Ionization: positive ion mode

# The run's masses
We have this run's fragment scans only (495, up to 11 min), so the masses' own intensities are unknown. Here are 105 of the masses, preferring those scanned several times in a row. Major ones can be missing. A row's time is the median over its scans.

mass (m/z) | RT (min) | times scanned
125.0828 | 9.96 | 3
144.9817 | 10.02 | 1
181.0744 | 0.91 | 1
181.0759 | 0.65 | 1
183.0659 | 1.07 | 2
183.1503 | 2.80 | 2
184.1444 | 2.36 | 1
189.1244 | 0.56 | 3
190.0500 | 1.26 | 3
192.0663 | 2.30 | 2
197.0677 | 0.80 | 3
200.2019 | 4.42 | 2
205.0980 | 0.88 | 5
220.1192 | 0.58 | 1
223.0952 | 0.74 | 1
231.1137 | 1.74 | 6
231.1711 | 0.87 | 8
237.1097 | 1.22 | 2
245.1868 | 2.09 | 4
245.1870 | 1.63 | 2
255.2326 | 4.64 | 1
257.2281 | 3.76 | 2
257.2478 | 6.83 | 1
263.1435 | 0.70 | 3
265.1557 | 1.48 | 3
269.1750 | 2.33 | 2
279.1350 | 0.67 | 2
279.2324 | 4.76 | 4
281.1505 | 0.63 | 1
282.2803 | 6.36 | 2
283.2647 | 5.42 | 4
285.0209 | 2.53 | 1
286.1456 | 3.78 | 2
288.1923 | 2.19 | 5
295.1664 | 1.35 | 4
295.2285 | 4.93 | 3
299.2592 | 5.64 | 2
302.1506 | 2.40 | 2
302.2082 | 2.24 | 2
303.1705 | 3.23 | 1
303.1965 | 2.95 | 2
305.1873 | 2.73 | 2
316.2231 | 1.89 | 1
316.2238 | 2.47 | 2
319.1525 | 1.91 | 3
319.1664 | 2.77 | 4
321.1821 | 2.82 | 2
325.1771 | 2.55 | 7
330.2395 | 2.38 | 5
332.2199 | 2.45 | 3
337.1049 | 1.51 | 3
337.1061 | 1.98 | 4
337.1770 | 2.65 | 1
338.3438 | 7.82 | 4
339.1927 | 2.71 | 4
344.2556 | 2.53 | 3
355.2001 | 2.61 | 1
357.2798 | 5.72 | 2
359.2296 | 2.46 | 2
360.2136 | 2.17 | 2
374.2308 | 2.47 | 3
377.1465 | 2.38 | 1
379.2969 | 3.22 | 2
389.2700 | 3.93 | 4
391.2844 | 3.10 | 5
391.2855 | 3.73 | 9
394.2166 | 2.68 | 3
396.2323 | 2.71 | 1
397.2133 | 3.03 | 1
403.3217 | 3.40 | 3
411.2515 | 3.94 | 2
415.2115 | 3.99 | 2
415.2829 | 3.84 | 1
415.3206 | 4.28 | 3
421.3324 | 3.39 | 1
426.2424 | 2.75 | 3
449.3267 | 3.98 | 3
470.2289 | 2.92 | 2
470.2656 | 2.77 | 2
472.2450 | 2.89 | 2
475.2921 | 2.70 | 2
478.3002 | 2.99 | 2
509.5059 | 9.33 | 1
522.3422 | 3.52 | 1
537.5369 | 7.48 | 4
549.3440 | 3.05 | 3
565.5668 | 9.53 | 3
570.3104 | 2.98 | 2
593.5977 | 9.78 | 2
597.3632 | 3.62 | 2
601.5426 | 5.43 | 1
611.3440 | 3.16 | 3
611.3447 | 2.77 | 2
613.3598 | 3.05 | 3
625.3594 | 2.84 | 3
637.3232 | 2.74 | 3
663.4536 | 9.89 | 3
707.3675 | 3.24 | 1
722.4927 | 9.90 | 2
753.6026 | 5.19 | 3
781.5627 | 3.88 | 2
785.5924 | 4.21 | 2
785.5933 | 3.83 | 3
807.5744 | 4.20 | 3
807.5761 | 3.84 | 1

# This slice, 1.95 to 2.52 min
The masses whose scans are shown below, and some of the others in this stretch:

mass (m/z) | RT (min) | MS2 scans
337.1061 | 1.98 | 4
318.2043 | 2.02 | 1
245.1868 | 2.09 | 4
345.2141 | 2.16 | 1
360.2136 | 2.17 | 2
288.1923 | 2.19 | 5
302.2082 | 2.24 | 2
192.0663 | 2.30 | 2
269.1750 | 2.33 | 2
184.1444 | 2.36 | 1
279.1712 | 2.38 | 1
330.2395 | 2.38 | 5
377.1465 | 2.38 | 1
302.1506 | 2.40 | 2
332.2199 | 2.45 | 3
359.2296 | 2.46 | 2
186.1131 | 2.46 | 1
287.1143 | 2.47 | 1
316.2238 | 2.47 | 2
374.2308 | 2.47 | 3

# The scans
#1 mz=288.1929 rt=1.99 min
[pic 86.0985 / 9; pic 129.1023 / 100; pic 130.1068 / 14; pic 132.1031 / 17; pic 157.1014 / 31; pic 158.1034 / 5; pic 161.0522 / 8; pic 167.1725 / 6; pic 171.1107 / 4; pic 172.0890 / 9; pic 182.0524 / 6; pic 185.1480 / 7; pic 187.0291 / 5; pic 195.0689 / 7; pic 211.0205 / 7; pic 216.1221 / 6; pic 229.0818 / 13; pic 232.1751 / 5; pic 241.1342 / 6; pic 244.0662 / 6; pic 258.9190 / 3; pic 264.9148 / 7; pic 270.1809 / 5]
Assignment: Ion C13H26N3O4+, likely [M+H]+ of C13H25N3O4; structure open. This scan alone may not settle the call. Confidence 0.79.
Annotated peaks: 270.1809: C13H24N3O3+ | 216.1221: C10H18NO4+ | 157.1014: C12H13+ | 129.1023: C6H13N2O+
Ranked candidates for C13H25N3O4 [M+H]+: Gly-Val-Leu, CC(C)CC(NC(=O)C(NC(=O)CN)C(C)C)C(=O)O (0.11) | Gly-Val-Ile, CCC(C)C(NC(=O)C(NC(=O)CN)C(C)C)C(=O)O (0.04) | Val-Gly-Ile, CCC(C)C(NC(=O)CNC(=O)C(N)C(C)C)C(=O)O (0.03) | other (0.82)

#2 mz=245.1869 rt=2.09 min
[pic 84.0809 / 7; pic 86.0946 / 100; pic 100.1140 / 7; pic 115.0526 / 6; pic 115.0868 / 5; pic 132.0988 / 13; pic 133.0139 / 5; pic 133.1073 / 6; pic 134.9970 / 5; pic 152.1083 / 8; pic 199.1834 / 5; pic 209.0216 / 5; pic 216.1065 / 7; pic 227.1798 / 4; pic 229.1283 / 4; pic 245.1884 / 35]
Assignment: Ion formula C12H25N2O3+; adduct and structure open. This scan alone may not settle the call. Much of the strong signal is not assigned to this ion.

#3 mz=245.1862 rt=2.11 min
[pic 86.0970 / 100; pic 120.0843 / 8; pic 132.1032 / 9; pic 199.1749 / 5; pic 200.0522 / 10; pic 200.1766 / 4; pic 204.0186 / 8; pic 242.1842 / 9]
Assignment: Ion C12H25N2O3+, likely [M+H]+ of C12H24N2O3; structure open. Confidence 0.86. Likely class: Carboxylic acids and derivatives. This scan alone may not settle the call.
Annotated peaks: 86.0970: C5H12N+
Ranked candidates for C12H24N2O3 [M+H]+: Leucylleucine, CC(C)CC(N)C(=O)NC(CC(C)C)C(=O)O (0.12) | H-Leu-Ile-OH, CCC(C)C(NC(=O)C(N)CC(C)C)C(=O)O (0.11) | other (0.77)

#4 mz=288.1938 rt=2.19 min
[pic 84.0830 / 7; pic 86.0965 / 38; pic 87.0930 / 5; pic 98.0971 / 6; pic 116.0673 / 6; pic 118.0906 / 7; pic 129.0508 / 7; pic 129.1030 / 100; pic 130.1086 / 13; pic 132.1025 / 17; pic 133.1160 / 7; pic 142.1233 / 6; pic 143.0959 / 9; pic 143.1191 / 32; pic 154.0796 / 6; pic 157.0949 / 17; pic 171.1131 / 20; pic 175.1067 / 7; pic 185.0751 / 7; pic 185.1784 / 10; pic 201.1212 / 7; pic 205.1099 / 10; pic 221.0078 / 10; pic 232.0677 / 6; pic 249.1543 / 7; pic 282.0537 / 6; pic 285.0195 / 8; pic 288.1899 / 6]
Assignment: Ion C13H26N3O4+, likely [M+H]+ of C13H25N3O4; structure open. This scan alone may not settle the call. Confidence 0.73.
Annotated peaks: 288.1899: C13H26N3O4+ (precursor) | 205.1099: C12H15NO2+• | 175.1067: C7H15N2O3+ | 171.1131: C8H15N2O2+ | 142.1233: C8H16NO+ | 132.1025: C6H14NO2+ | 129.1030: C6H13N2O+ | 98.0971: C6H12N+ | 86.0965: C5H12N+
Ranked candidates for C13H25N3O4 [M+H]+: Gly-Val-Ile, CCC(C)C(NC(=O)C(NC(=O)CN)C(C)C)C(=O)O (0.05) | Gly-Val-Leu, CC(C)CC(NC(=O)C(NC(=O)CN)C(C)C)C(=O)O (0.05) | other (0.90)

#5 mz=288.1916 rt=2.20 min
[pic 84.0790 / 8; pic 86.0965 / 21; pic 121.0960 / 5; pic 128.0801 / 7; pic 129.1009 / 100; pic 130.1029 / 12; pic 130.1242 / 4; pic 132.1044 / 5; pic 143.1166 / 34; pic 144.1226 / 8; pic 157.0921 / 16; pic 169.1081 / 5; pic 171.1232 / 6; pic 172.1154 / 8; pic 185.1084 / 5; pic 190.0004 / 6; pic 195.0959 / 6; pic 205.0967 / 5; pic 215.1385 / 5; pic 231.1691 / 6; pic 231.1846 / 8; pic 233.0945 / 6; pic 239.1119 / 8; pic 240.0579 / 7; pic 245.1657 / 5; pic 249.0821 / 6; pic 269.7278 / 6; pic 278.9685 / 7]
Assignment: Ion formula probably C13H26N3O4+. This scan alone may not settle the call.

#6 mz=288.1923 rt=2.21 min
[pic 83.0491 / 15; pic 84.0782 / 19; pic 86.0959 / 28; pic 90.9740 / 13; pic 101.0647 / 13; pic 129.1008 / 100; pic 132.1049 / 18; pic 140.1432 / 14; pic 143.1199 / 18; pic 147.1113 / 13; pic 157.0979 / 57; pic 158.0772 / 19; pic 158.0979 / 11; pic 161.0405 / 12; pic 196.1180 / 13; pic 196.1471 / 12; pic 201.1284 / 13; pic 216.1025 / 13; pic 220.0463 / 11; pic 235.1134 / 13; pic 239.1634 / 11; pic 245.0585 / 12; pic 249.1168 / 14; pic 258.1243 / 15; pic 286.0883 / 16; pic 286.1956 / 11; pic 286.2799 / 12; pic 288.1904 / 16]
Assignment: Ion formula probably C13H26N3O4+.

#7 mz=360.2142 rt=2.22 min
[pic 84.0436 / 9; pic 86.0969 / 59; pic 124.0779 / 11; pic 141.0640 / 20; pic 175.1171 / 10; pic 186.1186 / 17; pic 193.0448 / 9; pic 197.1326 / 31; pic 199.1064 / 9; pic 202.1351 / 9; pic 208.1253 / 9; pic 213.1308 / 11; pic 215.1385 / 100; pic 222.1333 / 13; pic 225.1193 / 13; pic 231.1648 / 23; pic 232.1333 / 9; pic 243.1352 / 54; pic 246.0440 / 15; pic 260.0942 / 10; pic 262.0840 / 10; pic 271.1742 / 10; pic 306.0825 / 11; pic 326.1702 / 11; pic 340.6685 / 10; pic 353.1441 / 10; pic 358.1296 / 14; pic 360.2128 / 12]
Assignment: Ion formula probably C16H30N3O6+. Confidence 0.54.
Annotated peaks: 360.2128: C16H30N3O6+ (precursor) | 326.1702: C15H24N3O5+ | 243.1352: C11H19N2O4+ | 232.1333: C14H18NO2+ | 222.1333: C9H20NO5+ | 215.1385: C10H19N2O3+ | 199.1064: C9H15N2O3+ | 197.1326: C15H17+ | 193.0448: C5H9N2O6+ | 86.0969: C5H12N+ | 84.0436: C4H6NO+
Ranked candidates for C16H29N3O6 [M+H]+: Glu-Ile-Val, CCC(C)C(NC(=O)C(N)CCC(=O)O)C(=O)NC(C(=O)O)C(C)C (0.15) | CCCC(NC(=O)C(CC(C)C)NC(=O)CCC(N)C(=O)O)C(=O)O (0.07) | Leu-Glu-Val, CC(C)CC(N)C(=O)NC(CCC(=O)O)C(=O)NC(C(=O)O)C(C)C (0.04) | Glu-Leu-Val, CC(C)CC(NC(=O)C(N)CCC(=O)O)C(=O)NC(C(=O)O)C(C)C (0.03) | other (0.71)

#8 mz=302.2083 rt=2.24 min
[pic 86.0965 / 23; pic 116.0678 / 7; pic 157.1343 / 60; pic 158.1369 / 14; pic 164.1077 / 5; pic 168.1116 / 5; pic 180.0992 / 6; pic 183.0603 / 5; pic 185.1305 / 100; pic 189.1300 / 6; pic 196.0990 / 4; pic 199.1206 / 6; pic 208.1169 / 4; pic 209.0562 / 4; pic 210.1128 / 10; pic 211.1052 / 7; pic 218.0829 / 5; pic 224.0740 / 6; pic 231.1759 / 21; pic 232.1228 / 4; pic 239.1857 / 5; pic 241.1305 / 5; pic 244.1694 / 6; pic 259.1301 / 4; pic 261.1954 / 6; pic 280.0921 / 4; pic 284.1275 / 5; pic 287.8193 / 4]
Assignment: Ion C14H28N3O4+, likely [M+H]+ of C14H27N3O4; structure open. Much of the strong signal is not assigned to this ion.

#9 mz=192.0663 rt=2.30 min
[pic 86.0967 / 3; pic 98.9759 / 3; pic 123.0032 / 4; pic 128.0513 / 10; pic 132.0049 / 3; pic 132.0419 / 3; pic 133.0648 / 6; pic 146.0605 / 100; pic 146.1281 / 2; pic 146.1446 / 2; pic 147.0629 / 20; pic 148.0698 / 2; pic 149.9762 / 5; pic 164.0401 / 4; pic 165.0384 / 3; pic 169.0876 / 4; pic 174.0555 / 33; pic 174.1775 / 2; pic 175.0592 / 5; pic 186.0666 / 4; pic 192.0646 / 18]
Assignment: Tentatively (2-oxo-2,3-dihydro-1H-indol-3-yl)acetic acid, O=C(O)CC1C(O)=Nc2ccccc21 (C10H9NO3, [M+H]+). This scan alone may not settle the call. Confidence 0.57.
Annotated peaks: 192.0646: C10H10NO3+ (precursor) | 174.0555: C10H8NO2+ | 146.0605: C9H8NO+ | 133.0648: C9H9O+
Ranked candidates for C10H9NO3 [M+H]+: (2-oxo-2,3-dihydro-1H-indol-3-yl)acetic acid, O=C(O)CC1C(O)=Nc2ccccc21 (0.57) | 5-hydroxyindole-3-acetic acid, O=C(O)Cc1c[nH]c2ccc(O)cc12 (0.04) | other (0.39)

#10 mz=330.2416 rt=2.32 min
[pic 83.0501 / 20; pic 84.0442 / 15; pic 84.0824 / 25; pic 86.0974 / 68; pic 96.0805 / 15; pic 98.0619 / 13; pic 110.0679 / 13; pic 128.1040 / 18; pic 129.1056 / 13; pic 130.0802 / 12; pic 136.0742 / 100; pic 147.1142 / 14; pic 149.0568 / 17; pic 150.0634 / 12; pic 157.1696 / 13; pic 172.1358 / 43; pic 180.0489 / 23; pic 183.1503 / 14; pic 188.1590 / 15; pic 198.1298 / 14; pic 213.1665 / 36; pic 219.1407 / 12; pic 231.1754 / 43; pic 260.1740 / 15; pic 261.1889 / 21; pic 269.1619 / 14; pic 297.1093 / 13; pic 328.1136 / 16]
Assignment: Fragments with one fitting formula: 157.1696 C9H21N2+, 96.0805 C6H10N+, 86.0974 C5H12N+, 84.0442 C4H6NO+, 83.0501 C5H7O+. Possible markers: 86.0974 (leucine or isoleucine immonium), 84.0442 (glutamate or glutamine fragment). No confident formula. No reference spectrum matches.

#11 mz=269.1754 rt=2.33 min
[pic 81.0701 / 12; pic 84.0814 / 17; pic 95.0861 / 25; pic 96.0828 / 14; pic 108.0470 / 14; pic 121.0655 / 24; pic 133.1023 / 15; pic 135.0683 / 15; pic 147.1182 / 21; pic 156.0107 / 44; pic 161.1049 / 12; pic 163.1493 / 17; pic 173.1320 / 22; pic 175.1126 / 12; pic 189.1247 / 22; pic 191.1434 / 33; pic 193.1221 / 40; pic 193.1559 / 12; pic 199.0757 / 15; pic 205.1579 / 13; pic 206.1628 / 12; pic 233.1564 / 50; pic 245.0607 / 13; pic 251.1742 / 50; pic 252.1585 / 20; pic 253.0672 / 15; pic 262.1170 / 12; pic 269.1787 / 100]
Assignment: Losses from the precursor: CH2O2 + H2O to 205.1579. Fragments with one fitting formula: 121.0655 C8H9O+, 95.0861 C7H11+, 84.0814 C5H10N+, 81.0701 C6H9+. Possible markers: 84.0814 (lysine or pipecolate immonium). No confident formula. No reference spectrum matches.

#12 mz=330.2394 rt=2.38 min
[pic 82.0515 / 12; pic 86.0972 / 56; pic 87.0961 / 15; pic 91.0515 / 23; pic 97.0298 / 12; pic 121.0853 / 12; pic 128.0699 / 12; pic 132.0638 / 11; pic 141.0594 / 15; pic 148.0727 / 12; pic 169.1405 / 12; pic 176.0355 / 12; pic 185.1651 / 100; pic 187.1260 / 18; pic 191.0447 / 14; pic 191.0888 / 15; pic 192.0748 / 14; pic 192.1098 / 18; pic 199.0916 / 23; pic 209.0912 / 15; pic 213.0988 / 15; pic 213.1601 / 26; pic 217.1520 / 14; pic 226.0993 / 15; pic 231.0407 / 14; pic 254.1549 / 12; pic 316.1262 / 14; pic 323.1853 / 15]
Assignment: Ion formula probably C16H32N3O4+.

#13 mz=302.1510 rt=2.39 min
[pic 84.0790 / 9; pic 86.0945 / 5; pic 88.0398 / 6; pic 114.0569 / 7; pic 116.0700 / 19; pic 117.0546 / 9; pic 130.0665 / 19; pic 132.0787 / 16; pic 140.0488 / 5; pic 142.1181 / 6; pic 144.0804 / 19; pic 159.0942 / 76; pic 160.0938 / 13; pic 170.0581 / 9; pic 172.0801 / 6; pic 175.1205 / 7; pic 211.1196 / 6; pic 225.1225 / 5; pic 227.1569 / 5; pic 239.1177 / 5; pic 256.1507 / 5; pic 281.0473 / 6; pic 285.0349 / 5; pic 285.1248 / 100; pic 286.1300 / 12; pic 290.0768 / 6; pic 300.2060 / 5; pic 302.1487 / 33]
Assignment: [M+H]+ of C16H19N3O3; probably trp-pro, NC(Cc1c[nH]c2ccccc12)C(=O)N1CCCC1C(=O)O or a near isomer. Confidence 0.76. Likely class: Carboxylic acids and derivatives.
Annotated peaks: 302.1487: C16H20N3O3+ (precursor) | 285.1248: C16H17N2O3+ | 239.1177: C15H15N2O+ | 225.1225: C11H17N2O3+ | 144.0804: C10H10N+ | 140.0488: C10H6N+ | 117.0546: C5H9O3+ | 116.0700: C5H10NO2+ | 88.0398: C3H6NO2+
Ranked candidates for C16H19N3O3 [M+H]+: trp-pro, NC(Cc1c[nH]c2ccccc12)C(=O)N1CCCC1C(=O)O (0.47) | NC(Cc1cc2ccccc2[nH]1)C(=O)N1CCCC1C(=O)O (0.07) | other (0.46)

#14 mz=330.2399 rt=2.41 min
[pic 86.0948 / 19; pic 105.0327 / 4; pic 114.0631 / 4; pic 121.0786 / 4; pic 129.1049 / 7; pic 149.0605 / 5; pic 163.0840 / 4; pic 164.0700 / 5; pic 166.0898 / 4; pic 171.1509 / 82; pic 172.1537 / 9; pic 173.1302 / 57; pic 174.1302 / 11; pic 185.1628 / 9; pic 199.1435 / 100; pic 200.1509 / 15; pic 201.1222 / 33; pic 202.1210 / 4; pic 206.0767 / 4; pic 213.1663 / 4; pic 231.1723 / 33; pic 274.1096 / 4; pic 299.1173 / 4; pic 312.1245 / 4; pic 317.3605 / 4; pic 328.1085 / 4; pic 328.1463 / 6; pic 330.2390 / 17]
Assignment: Ion C16H32N3O4+, likely [M+H]+ of C16H31N3O4; structure open. This scan alone may not settle the call. Confidence 0.72.
Annotated peaks: 330.2390: C16H32N3O4+ (precursor) | 231.1723: C14H21N3+• | 201.1222: C9H17N2O3+ | 199.1435: C10H19N2O2+ | 164.0700: C9H10NO2+ | 149.0605: C9H9O2+
Ranked candidates for C16H31N3O4 [M+H]+: Ile-Val-Val, CCC(C)C(N)C(=O)NC(C(=O)NC(C(=O)O)C(C)C)C(C)C (0.33) | Leu-Val-Val, CC(C)CC(N)C(=O)NC(C(=O)NC(C(=O)O)C(C)C)C(C)C (0.07) | Val-Ile-Val, CCC(C)C(NC(=O)C(N)C(C)C)C(=O)NC(C(=O)O)C(C)C (0.07) | Val-Leu-Val, CC(C)CC(NC(=O)C(N)C(C)C)C(=O)NC(C(=O)O)C(C)C (0.03) | other (0.50)

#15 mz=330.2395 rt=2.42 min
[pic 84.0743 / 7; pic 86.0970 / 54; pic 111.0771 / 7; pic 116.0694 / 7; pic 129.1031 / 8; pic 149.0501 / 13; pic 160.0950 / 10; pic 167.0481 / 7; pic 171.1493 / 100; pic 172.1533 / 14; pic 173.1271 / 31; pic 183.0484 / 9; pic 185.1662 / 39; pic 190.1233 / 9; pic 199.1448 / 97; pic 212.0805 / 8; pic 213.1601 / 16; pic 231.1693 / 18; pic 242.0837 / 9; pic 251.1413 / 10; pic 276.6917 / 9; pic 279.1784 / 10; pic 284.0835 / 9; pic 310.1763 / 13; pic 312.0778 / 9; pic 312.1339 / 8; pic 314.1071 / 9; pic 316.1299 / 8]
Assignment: Ion C16H32N3O4+, likely [M+H]+ of C16H31N3O4; structure open. Confidence 0.71.
Annotated peaks: 231.1693: C11H23N2O3+ | 213.1601: C11H21N2O2+ | 199.1448: C10H19N2O2+ | 173.1271: C8H17N2O2+ | 171.1493: C9H19N2O+ | 167.0481: C12H7O+ | 129.1031: C6H13N2O+ | 116.0694: C5H10NO2+ | 86.0970: C5H12N+
Ranked candidates for C16H31N3O4 [M+H]+: Val-Val-Ile, CCC(C)C(NC(=O)C(NC(=O)C(N)C(C)C)C(C)C)C(=O)O (0.16) | other (0.84)

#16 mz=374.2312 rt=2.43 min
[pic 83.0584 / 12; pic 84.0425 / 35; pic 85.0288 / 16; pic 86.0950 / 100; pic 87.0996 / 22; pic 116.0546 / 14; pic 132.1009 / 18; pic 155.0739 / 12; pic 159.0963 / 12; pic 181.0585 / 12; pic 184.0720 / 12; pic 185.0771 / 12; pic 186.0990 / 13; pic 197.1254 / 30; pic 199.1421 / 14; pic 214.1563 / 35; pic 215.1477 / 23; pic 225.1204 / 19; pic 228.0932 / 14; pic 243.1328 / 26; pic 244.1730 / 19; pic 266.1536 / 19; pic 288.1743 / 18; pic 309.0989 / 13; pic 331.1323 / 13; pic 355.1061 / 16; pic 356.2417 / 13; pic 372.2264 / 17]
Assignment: Ion formula probably C17H32N3O6+. This scan alone may not settle the call.

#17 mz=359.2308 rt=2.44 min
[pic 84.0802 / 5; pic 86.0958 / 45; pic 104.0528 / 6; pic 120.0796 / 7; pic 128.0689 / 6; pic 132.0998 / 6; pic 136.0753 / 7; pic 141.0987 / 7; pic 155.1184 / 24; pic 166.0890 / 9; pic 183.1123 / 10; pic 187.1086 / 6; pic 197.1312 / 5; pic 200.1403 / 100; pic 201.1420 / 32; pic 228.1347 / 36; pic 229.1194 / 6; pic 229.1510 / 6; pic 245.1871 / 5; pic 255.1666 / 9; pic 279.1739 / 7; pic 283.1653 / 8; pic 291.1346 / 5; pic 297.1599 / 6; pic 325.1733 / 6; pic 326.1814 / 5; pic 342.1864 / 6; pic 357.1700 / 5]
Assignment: [M+H]+ of C16H30N4O5; a weak lead is Asn-Leu-Ile, CCC(C)C(NC(=O)C(CC(C)C)NC(=O)C(N)CC(N)=O)C(=O)O or something close to it. Confidence 0.51. Likely class: Polypeptides.
Annotated peaks: 283.1653: C14H23N2O4+ | 255.1666: C8H23N4O5+ | 245.1871: C12H25N2O3+ | 229.1194: C10H17N2O4+ | 228.1347: C10H18N3O3+ | 187.1086: C8H15N2O3+ | 183.1123: C9H15N2O2+ | 155.1184: C8H15N2O+ | 136.0753: C8H10NO+ | 120.0796: C8H10N+ | 86.0958: C5H12N+ | 84.0802: C5H10N+

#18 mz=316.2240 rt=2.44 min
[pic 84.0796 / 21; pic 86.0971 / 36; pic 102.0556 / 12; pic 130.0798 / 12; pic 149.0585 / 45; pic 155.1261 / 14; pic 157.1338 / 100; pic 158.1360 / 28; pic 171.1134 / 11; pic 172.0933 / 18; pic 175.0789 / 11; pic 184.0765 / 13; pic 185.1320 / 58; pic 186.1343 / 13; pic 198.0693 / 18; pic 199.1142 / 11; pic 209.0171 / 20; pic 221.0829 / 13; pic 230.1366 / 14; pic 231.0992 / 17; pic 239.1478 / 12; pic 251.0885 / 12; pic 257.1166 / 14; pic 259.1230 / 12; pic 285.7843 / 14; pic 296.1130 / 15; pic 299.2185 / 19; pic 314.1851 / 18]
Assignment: Ion formula C15H30N3O4+; adduct and structure open. This scan alone may not settle the call.

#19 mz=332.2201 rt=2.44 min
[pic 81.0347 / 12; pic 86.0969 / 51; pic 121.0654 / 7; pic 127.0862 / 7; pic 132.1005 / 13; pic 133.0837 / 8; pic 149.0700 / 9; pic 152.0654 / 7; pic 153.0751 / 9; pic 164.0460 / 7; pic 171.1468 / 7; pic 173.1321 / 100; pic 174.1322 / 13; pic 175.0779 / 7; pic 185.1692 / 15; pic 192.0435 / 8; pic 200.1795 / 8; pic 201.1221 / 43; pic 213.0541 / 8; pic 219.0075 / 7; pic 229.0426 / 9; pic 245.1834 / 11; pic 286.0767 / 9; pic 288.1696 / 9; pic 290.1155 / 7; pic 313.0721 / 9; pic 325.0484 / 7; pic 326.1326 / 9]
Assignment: Ion formula C15H30N3O5+; adduct and structure open. This scan alone may not settle the call. Confidence 0.92.
Annotated peaks: 201.1221: C9H17N2O3+ | 173.1321: C13H17+ | 164.0460: C7H6N3O2+ | 153.0751: C5H13O5+ | 152.0654: C3H10N3O4+ | 149.0700: C8H9N2O+ | 127.0862: C6H11N2O+ | 121.0654: C8H9O+ | 86.0969: C5H12N+
Ranked candidates for C15H29N3O5 [M+H]+: Ser-Leu-Leu, CC(C)CC(NC(=O)C(CC(C)C)NC(=O)C(N)CO)C(=O)O (0.17) | Ser-Ile-Ile, CCC(C)C(NC(=O)C(NC(=O)C(N)CO)C(C)CC)C(=O)O (0.09) | Ser-Ile-Leu, CCC(C)C(NC(=O)C(N)CO)C(=O)NC(CC(C)C)C(=O)O (0.05) | Ser-Leu-Ile, CCC(C)C(NC(=O)C(CC(C)C)NC(=O)C(N)CO)C(=O)O (0.04) | Leu-Ser-Leu, CC(C)CC(N)C(=O)NC(CO)C(=O)NC(CC(C)C)C(=O)O (0.03) | other (0.62)

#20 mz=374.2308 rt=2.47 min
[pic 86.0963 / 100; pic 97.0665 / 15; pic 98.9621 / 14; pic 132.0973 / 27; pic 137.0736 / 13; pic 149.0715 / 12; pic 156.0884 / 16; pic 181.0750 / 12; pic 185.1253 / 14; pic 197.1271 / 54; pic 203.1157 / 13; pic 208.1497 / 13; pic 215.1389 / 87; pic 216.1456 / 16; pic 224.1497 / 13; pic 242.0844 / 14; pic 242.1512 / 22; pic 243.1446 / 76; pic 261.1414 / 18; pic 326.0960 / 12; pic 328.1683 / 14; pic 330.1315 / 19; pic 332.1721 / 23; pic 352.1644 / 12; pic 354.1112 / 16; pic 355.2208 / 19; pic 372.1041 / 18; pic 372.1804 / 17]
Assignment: Ion C17H32N3O6+, likely [M+H]+ of C17H31N3O6; structure open. This scan alone may not settle the call. Confidence 0.72.
Annotated peaks: 224.1497: C9H22NO5+ | 215.1389: C10H19N2O3+ | 197.1271: C10H17N2O2+ | 181.0750: C12H9N2+ | 149.0715: C8H9N2O+ | 86.0963: C5H12N+
Ranked candidates for C17H31N3O6 [M+H]+: Glu-Ile-Leu, CCC(C)C(NC(=O)C(N)CCC(=O)O)C(=O)NC(CC(C)C)C(=O)O (0.07) | Leu-Glu-Ile, CCC(C)C(NC(=O)C(CCC(=O)O)NC(=O)C(N)CC(C)C)C(=O)O (0.06) | Ile-Glu-Ile, CCC(C)C(N)C(=O)NC(CCC(=O)O)C(=O)NC(C(=O)O)C(C)CC (0.05) | Leu-Glu-Leu, CC(C)CC(N)C(=O)NC(CCC(=O)O)C(=O)NC(CC(C)C)C(=O)O (0.04) | other (0.78)

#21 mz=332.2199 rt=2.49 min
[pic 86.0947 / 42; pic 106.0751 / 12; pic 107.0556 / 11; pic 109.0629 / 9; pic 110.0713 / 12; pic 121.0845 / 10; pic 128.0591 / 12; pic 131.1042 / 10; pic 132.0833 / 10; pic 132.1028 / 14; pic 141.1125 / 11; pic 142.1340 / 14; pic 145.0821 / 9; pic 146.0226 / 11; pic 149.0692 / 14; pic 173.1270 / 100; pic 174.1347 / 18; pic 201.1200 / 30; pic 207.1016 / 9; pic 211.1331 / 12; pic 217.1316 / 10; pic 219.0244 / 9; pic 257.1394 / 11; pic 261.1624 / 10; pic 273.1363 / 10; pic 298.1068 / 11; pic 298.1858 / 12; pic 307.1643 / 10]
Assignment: Ion formula probably C15H30N3O5+. This scan alone may not settle the call. Confidence 0.90.
Annotated peaks: 257.1394: C13H21O5+ | 211.1331: C12H19O3+ | 207.1016: C12H15O3+ | 173.1270: C8H17N2O2+ | 142.1340: C7H16N3+ | 132.1028: C6H14NO2+ | 110.0713: C5H8N3+
Ranked candidates for C15H29N3O5 [M+H]+: Ser-Leu-Leu, CC(C)CC(NC(=O)C(CC(C)C)NC(=O)C(N)CO)C(=O)O (0.17) | Ser-Ile-Ile, CCC(C)C(NC(=O)C(NC(=O)C(N)CO)C(C)CC)C(=O)O (0.09) | Ser-Ile-Leu, CCC(C)C(NC(=O)C(N)CO)C(=O)NC(CC(C)C)C(=O)O (0.05) | Ser-Leu-Ile, CCC(C)C(NC(=O)C(CC(C)C)NC(=O)C(N)CO)C(=O)O (0.04) | Leu-Ser-Leu, CC(C)CC(N)C(=O)NC(CO)C(=O)NC(CC(C)C)C(=O)O (0.03) | other (0.62)

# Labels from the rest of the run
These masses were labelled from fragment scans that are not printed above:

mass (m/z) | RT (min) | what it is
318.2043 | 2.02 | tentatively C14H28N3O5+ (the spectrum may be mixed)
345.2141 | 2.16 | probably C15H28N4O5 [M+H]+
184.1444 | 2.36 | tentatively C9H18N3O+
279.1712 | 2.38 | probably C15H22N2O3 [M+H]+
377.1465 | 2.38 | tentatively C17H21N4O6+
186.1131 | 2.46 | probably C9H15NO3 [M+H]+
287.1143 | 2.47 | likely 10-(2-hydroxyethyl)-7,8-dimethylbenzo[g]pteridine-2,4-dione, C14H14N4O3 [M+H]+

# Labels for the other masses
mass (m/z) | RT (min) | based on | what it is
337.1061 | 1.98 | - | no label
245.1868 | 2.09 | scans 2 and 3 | probably C12H24N2O3 [M+H]+
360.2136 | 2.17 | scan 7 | tentatively C16H30N3O6+
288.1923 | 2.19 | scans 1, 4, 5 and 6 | probably C13H25N3O4 [M+H]+
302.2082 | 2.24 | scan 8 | probably C14H27N3O4 [M+H]+ (the spectrum may be mixed)
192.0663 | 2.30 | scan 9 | tentatively (2-oxo-2,3-dihydro-1H-indol-3-yl)acetic acid, C10H9NO3 [M+H]+
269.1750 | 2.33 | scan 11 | no label
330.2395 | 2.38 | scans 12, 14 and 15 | probably C16H31N3O4 [M+H]+
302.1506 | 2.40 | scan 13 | likely trp-pro or an isomer, C16H19N3O3 [M+H]+
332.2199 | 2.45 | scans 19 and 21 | probably C15H30N3O5+
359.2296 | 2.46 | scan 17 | tentatively Asn-Leu-Ile or an isomer, C16H30N4O5 [M+H]+
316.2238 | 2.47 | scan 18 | probably C15H30N3O4+
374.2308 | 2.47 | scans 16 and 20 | probably C17H31N3O6 [M+H]+